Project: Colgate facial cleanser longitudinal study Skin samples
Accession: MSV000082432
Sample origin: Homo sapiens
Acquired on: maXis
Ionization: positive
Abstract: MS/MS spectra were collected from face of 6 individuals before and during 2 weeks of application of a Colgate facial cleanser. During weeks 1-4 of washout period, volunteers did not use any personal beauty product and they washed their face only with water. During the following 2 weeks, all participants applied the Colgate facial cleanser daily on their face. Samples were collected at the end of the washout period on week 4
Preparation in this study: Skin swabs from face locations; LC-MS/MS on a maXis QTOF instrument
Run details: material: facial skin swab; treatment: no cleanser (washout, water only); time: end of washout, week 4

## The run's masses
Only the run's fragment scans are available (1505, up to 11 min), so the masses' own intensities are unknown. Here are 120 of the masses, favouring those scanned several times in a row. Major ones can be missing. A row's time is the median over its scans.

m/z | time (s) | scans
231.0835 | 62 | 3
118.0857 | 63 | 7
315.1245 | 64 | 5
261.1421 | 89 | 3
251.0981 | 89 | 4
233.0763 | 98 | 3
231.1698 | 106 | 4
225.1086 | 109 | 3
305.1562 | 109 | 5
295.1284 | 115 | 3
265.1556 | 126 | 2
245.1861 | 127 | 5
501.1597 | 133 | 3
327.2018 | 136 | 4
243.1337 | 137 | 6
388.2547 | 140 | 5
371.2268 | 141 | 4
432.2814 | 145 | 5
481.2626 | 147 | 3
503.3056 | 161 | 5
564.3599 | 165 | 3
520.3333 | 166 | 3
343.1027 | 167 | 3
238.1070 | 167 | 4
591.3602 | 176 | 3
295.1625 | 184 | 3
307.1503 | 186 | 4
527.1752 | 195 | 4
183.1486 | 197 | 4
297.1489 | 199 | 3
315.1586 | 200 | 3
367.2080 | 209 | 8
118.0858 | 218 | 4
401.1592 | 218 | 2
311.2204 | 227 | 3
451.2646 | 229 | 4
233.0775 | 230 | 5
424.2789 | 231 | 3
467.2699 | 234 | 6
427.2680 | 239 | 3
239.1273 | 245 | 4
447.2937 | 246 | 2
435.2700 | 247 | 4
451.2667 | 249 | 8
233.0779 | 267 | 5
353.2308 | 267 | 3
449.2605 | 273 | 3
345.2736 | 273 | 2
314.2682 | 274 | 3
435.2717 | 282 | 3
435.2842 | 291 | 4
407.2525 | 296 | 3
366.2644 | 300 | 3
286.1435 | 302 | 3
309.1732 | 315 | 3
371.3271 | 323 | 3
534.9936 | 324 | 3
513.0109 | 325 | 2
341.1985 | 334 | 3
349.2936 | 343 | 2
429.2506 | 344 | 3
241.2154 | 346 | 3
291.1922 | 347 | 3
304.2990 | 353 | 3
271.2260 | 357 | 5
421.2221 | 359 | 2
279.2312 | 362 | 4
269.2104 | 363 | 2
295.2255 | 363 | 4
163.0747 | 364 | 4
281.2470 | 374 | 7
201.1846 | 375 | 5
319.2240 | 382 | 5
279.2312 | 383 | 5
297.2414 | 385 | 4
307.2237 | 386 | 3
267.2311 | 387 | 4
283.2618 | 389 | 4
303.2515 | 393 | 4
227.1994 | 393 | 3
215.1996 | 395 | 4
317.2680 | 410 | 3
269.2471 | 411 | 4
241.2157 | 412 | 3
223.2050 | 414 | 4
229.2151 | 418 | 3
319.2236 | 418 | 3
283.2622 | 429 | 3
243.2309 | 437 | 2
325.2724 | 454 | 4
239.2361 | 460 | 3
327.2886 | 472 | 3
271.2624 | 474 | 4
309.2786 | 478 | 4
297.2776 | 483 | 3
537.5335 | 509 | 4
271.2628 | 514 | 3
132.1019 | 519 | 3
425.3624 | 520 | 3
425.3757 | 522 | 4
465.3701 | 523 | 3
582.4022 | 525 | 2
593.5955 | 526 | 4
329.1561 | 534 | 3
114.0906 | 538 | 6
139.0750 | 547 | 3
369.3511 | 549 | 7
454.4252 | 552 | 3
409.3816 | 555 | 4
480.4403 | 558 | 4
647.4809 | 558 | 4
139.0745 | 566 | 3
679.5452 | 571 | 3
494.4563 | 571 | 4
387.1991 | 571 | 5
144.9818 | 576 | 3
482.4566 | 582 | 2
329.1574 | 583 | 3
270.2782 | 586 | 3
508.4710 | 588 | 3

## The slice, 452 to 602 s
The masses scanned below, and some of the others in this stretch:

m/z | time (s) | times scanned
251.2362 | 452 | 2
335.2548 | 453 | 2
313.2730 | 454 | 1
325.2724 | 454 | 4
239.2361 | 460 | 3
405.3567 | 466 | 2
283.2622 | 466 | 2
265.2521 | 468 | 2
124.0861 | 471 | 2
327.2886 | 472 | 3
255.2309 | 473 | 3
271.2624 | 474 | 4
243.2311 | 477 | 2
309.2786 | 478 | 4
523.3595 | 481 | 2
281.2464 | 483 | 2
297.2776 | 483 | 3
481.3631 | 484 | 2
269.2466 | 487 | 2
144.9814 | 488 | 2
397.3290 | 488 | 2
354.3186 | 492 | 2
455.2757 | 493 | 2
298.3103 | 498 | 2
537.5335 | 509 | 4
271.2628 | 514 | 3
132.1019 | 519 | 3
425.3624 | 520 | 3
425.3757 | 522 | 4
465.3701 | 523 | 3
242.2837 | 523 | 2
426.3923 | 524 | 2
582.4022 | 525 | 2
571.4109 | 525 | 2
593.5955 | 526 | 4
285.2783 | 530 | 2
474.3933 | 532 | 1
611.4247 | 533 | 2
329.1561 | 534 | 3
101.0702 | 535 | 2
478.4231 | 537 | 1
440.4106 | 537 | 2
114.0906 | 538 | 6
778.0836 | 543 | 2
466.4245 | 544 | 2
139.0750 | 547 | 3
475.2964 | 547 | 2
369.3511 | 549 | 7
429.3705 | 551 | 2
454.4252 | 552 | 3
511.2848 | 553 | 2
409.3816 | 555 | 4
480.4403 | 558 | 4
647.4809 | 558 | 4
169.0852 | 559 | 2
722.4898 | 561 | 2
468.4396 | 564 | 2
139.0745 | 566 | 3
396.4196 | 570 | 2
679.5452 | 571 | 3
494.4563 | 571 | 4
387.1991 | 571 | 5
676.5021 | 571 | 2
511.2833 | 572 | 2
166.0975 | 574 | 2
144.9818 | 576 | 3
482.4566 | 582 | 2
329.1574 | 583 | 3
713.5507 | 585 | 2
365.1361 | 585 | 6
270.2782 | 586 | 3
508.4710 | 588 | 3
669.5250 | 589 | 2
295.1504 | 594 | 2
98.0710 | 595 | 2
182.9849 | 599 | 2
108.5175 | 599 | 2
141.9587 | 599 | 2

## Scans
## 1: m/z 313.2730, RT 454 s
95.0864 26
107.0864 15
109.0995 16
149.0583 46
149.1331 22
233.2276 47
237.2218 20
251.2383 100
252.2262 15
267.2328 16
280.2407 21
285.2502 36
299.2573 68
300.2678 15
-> The ion is C19H37O3+.
Peaks: 299.2573 C18H35O3+; 267.2328 C17H31O2+; 251.2383 C17H31O+; 237.2218 C16H29O+; 233.2276 C17H29+; 149.1331 C11H17+; 107.0864 C8H11+; 95.0864 C7H11+

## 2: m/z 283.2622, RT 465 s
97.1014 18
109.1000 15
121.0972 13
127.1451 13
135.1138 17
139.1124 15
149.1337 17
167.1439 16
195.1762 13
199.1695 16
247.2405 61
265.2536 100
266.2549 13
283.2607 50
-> The ion is C18H35O2+.
Ranked candidates for C18H34O2 [M+H]+: 20% 5-tetradecyloxolan-2-one, CCCCCCCCCCCCCCC1CCC(=O)O1; 80% none of these
Peaks: 283.2607 C18H35O2+ (precursor); 265.2536 C18H33O+; 247.2405 C18H31+; 199.1695 C12H23O2+; 167.1439 C11H19O+; 139.1124 C9H15O+; 109.1000 C8H13+; 97.1014 C7H13+

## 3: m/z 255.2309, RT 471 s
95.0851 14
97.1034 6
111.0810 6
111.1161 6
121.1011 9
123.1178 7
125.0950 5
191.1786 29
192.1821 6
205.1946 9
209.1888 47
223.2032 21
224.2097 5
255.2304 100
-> The ion is C16H31O2+. Class: Fatty Acyls.
Peaks: 255.2304 C16H31O2+ (precursor); 223.2032 C15H27O+; 209.1888 C14H25O+; 205.1946 C15H25+; 191.1786 C14H23+; 125.0950 C8H13O+; 123.1178 C9H15+; 121.1011 C9H13+; 111.1161 C8H15+; 111.0810 C7H11O+; 95.0851 C7H11+

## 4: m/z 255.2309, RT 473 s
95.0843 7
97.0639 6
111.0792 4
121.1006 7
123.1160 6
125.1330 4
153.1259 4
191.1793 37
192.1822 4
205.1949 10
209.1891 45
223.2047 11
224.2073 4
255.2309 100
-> The ion is C16H31O2+. Class: Fatty Acyls.
Peaks: 255.2309 C16H31O2+ (precursor); 223.2047 C15H27O+; 209.1891 C14H25O+; 205.1949 C15H25+; 191.1793 C14H23+; 153.1259 C10H17O+; 125.1330 C9H17+; 123.1160 C9H15+; 121.1006 C9H13+; 111.0792 C7H11O+; 97.0639 C6H9O+; 95.0843 C7H11+

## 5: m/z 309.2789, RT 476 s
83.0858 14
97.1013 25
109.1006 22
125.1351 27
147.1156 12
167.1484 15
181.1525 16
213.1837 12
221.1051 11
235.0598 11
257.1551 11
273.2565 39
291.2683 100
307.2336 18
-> The ion is C20H37O2+.
Peaks: 291.2683 C20H35O+; 273.2565 C20H33+; 213.1837 C13H25O2+; 147.1156 C11H15+; 109.1006 C8H13+; 97.1013 C7H13+; 83.0858 C6H11+

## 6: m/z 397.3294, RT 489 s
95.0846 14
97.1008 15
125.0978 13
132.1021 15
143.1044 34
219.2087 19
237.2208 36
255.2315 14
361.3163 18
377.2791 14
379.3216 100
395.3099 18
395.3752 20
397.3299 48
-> The ion is C24H45O4+.
Peaks: 397.3299 C24H45O4+ (precursor); 379.3216 C24H43O3+; 255.2315 C16H31O2+; 237.2208 C16H29O+; 219.2087 C16H27+; 97.1008 C7H13+; 95.0846 C7H11+

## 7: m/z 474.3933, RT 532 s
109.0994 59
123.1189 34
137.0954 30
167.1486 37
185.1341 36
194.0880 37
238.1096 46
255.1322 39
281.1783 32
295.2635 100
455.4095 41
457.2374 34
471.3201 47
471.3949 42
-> Ion formula probably C30H52NO3+. Much of the strong signal is not assigned to this ion.

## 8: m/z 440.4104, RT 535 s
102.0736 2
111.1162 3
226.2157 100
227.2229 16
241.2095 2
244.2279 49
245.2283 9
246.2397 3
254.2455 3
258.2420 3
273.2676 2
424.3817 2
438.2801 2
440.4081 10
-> Ion C27H54NO3+, likely [M+H]+ of C27H53NO3; structure open. Class: Fatty Acyls.
Ranked candidates for C27H53NO3 [M+H]+: 7% CCCCCCCCCCCCC(=O)NCCCCCCCCCCCCCC(=O)O (in silico); 5% CCCCCCCCCCCCC(=O)OCCNC(=O)CCCCCCCCCCC (in silico); 88% none of these
Peaks: 440.4081 C27H54NO3+ (precursor); 244.2279 C14H30NO2+; 226.2157 C14H28NO+

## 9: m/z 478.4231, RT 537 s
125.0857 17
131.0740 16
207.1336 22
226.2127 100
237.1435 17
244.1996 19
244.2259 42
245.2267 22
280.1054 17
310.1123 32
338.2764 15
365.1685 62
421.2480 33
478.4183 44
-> Ion formula probably C30H56NO3+. This scan alone may not settle the call. Much of the strong signal is not assigned to this ion.

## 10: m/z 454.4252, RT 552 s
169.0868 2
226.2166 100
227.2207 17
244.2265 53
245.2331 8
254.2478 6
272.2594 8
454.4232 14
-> Ion C28H56NO3+, likely [M+H]+ of C28H55NO3; structure open. Class: Fatty Acyls.
Ranked candidates for C28H55NO3 [M+H]+: 16% CCCCCCCCCCCCCC(=O)OCCNC(=O)CCCCCCCCCCC (in silico); 4% N-dodecanoyl-N-(2-hydroxyethyl)tetradecanamide, CCCCCCCCCCCCCC(=O)N(CCO)C(=O)CCCCCCCCCCC; 80% none of these
Peaks: 454.4232 C28H56NO3+ (precursor); 272.2594 C16H34NO2+; 254.2478 C16H32NO+; 244.2265 C14H30NO2+; 226.2166 C14H28NO+

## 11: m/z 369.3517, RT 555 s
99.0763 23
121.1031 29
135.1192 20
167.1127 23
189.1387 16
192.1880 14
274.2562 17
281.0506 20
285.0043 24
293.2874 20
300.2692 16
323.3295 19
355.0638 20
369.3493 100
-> The ion is C27H45+. This scan alone may not settle the call. Much of the strong signal is not assigned to this ion.

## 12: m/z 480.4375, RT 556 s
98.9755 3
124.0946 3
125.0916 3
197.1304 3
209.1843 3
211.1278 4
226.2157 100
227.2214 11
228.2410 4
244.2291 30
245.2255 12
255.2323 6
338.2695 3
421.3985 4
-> Ion formula probably C30H58NO3+. This scan alone may not settle the call.
Peaks: 255.2323 C16H31O2+; 245.2255 C18H29+; 226.2157 C14H28NO+

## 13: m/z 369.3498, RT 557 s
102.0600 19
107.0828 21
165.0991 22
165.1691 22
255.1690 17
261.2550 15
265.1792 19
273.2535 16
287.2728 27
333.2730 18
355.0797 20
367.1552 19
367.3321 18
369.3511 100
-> Ion formula probably C27H45+. This scan alone may not settle the call. Much of the strong signal is not assigned to this ion.

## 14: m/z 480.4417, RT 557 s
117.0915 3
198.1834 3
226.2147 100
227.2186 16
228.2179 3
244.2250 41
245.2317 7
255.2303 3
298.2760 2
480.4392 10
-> The ion is C30H58NO3+.
Peaks: 480.4392 C30H58NO3+ (precursor); 244.2250 C14H30NO2+; 226.2147 C14H28NO+

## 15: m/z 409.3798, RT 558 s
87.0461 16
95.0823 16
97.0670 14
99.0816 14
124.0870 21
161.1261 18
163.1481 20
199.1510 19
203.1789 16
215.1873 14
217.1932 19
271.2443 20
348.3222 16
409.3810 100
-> Ion formula probably C30H49+. This scan alone may not settle the call. Much of the strong signal is not assigned to this ion.

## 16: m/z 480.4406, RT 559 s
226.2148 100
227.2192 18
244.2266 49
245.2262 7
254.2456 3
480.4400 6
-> The ion is C30H58NO3+.
Peaks: 480.4400 C30H58NO3+ (precursor); 245.2262 C18H29+; 244.2266 C14H30NO2+; 226.2148 C14H28NO+

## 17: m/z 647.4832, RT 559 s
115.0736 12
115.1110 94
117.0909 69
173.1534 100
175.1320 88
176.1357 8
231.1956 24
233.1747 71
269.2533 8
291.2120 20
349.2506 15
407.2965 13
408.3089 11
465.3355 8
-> Formula candidates: C34H67N2O9+ 0.17.

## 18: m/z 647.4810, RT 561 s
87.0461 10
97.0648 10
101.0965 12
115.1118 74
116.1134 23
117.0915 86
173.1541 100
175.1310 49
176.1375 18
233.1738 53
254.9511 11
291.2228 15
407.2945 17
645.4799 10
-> By mass alone: 173.1541 C10H21O2+, 117.0915 C6H13O2+.

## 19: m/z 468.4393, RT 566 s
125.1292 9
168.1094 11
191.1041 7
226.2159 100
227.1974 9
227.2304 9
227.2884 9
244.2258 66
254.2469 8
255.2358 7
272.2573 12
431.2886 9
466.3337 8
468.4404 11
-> The ion is C29H58NO3+. Class: Sphingolipids.
Peaks: 468.4404 C29H58NO3+ (precursor); 272.2573 C16H34NO2+; 254.2469 C16H32NO+; 244.2258 C14H30NO2+; 226.2159 C14H28NO+

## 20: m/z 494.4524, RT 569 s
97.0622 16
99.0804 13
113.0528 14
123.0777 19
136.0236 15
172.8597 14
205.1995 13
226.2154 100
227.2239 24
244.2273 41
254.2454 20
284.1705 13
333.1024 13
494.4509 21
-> Ion formula probably C31H60NO3+. This scan alone may not settle the call.
Peaks: 494.4509 C31H60NO3+ (precursor); 254.2454 C16H32NO+; 244.2273 C14H30NO2+; 226.2154 C14H28NO+; 99.0804 C6H11O+

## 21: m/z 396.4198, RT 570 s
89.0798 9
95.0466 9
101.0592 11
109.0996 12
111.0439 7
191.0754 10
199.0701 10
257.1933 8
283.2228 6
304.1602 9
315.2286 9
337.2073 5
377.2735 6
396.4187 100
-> Ion formula probably C26H54NO+. This scan alone may not settle the call.

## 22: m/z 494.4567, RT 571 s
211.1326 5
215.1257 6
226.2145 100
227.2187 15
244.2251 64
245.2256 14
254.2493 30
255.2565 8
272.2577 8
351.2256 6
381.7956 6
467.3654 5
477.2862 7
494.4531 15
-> Tentatively the lipid Cer 31:2;O2 (C31H59NO3, [M+H]+).
Peaks: 494.4531 C31H60NO3+ (precursor); 272.2577 C16H34NO2+; 244.2251 C14H30NO2+; 226.2145 C14H28NO+; 211.1326 C12H19O3+

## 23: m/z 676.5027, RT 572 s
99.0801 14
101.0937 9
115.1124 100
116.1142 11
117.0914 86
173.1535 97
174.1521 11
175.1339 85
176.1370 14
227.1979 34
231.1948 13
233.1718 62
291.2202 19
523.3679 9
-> By mass alone: 117.0914 C6H13O2+, 115.1124 C7H15O+.

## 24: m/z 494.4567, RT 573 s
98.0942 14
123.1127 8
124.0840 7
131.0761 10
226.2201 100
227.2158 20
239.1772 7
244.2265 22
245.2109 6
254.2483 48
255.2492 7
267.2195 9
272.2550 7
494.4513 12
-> Ion formula probably C31H60NO3+. This scan alone may not settle the call. Much of the strong signal is not assigned to this ion.

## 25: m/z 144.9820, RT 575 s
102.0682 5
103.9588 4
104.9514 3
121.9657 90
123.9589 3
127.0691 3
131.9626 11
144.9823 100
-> Likely inorganic or metal-containing ion.

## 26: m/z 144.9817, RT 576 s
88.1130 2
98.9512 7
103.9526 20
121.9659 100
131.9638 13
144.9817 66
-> Ion formula probably C5H2N2NaS+. This scan alone may not settle the call. Much of the strong signal is not assigned to this ion.

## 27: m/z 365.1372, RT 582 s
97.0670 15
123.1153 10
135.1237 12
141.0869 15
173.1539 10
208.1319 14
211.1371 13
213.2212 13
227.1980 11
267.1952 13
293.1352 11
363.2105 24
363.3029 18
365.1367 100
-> Ion formula probably C20H22NaO5+. This ion alone may not settle the call.

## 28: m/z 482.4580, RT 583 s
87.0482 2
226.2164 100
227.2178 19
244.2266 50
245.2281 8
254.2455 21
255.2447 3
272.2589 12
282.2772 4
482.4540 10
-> Ion C30H60NO3+, likely [M+H]+ of C30H59NO3; structure open. Class: Fatty Acyls.
Ranked candidates for C30H59NO3 [M+H]+: 16% CCCCCCCCCCCCCCCC(=O)OCCNC(=O)CCCCCCCCCCC (in silico); 84% none of these
Peaks: 482.4540 C30H60NO3+ (precursor); 282.2772 C18H36NO+; 272.2589 C16H34NO2+; 254.2455 C16H32NO+; 244.2266 C14H30NO2+; 226.2164 C14H28NO+

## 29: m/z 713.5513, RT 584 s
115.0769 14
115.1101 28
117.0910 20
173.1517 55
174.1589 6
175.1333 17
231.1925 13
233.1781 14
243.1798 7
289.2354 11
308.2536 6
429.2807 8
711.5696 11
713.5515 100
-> By mass alone: 174.1589 C8H20N3O+.

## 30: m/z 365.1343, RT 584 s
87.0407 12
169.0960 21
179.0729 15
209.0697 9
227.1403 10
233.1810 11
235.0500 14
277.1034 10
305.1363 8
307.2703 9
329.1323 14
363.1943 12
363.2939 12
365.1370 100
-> Ion formula probably C20H22NaO5+. This ion alone may not settle the call.

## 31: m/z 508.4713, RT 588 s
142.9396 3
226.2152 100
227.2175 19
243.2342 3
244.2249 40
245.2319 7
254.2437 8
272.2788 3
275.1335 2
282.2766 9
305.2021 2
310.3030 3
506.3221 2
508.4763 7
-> Ion formula probably C32H62NO3+. This scan alone may not settle the call.
Peaks: 508.4763 C32H62NO3+ (precursor); 282.2766 C18H36NO+; 244.2249 C14H30NO2+; 226.2152 C14H28NO+

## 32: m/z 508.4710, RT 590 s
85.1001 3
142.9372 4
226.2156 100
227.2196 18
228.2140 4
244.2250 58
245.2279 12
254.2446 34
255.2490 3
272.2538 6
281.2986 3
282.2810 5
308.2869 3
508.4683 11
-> Ion formula probably C32H62NO3+. This scan alone may not settle the call.
Peaks: 508.4683 C32H62NO3+ (precursor); 244.2250 C14H30NO2+; 226.2156 C14H28NO+

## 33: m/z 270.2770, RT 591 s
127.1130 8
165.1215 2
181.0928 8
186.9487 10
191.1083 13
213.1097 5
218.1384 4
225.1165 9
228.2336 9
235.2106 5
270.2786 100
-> Ion formula probably C17H36NO+. This scan alone may not settle the call.

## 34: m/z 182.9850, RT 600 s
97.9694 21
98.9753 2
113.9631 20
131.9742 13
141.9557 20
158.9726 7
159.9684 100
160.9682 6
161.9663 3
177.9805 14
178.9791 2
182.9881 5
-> Likely inorganic or metal-containing ion.

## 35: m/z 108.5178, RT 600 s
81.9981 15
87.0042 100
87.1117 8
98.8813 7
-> Likely inorganic or metal-containing ion. This scan alone may not settle the call.

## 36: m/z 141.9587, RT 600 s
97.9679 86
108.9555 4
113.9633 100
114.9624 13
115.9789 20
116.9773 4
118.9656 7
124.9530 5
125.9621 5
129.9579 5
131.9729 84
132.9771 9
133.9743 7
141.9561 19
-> Likely inorganic or metal-containing ion.

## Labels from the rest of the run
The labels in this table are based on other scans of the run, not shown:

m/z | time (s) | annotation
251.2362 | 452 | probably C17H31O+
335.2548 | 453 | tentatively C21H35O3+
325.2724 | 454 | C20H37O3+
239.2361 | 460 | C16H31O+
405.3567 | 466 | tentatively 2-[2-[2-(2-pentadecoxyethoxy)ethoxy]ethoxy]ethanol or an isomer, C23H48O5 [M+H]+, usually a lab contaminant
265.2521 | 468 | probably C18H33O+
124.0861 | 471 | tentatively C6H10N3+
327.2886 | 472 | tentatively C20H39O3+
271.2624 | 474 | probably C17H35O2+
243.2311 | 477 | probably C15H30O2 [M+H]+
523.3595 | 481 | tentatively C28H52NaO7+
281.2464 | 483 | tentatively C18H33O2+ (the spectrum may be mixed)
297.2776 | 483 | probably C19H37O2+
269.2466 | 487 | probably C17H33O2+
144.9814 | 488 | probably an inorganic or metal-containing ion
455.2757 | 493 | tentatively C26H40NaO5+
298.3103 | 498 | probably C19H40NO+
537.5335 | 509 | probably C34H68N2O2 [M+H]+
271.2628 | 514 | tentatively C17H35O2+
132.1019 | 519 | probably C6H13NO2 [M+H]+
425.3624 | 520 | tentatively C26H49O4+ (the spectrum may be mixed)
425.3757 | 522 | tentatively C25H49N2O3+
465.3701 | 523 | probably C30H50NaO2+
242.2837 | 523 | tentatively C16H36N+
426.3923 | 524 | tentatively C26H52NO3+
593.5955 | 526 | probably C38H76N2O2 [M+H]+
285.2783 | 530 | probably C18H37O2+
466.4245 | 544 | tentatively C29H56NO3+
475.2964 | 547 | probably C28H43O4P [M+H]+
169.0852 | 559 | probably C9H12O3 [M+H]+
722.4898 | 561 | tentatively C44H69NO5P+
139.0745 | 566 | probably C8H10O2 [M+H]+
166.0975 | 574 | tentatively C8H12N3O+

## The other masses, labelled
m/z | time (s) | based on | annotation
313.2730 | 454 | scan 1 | C19H37O3+
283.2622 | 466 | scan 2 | C18H35O2+
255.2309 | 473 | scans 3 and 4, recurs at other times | C16H31O2+ (perhaps background, or a peak's tail)
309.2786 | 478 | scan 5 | C20H37O2+
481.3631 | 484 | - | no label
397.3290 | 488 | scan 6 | C24H45O4+
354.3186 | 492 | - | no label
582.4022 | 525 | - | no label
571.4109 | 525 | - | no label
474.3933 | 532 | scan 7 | tentatively C30H52NO3+ (the spectrum may be mixed)
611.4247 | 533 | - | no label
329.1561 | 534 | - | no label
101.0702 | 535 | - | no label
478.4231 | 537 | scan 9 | tentatively C30H56NO3+ (the spectrum may be mixed)
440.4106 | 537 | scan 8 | probably C27H53NO3 [M+H]+
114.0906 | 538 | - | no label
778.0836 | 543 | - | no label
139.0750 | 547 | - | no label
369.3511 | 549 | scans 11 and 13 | probably C27H45+ (the spectrum may be mixed)
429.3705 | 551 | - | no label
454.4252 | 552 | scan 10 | probably C28H55NO3 [M+H]+
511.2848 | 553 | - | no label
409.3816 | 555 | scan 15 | tentatively C30H49+ (the spectrum may be mixed)
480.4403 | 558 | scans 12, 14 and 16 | tentatively C30H58NO3+
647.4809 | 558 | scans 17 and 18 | no label
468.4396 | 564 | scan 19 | C29H58NO3+
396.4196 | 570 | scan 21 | tentatively C26H54NO+
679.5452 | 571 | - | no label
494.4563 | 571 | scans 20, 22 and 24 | tentatively Cer 31:2;O2, C31H59NO3 [M+H]+
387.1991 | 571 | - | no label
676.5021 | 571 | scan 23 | no label
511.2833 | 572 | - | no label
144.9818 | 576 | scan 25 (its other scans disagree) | probably an inorganic or metal-containing ion
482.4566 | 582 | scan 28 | probably C30H59NO3 [M+H]+
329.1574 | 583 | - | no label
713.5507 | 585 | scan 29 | no label
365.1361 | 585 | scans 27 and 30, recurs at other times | tentatively C20H22NaO5+ (perhaps background, or a peak's tail)
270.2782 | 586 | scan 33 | tentatively C17H36NO+
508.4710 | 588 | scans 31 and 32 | tentatively C32H62NO3+
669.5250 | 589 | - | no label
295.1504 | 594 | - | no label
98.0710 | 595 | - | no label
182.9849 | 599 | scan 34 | probably an inorganic or metal-containing ion
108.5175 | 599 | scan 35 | probably an inorganic or metal-containing ion
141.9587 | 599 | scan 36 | probably an inorganic or metal-containing ion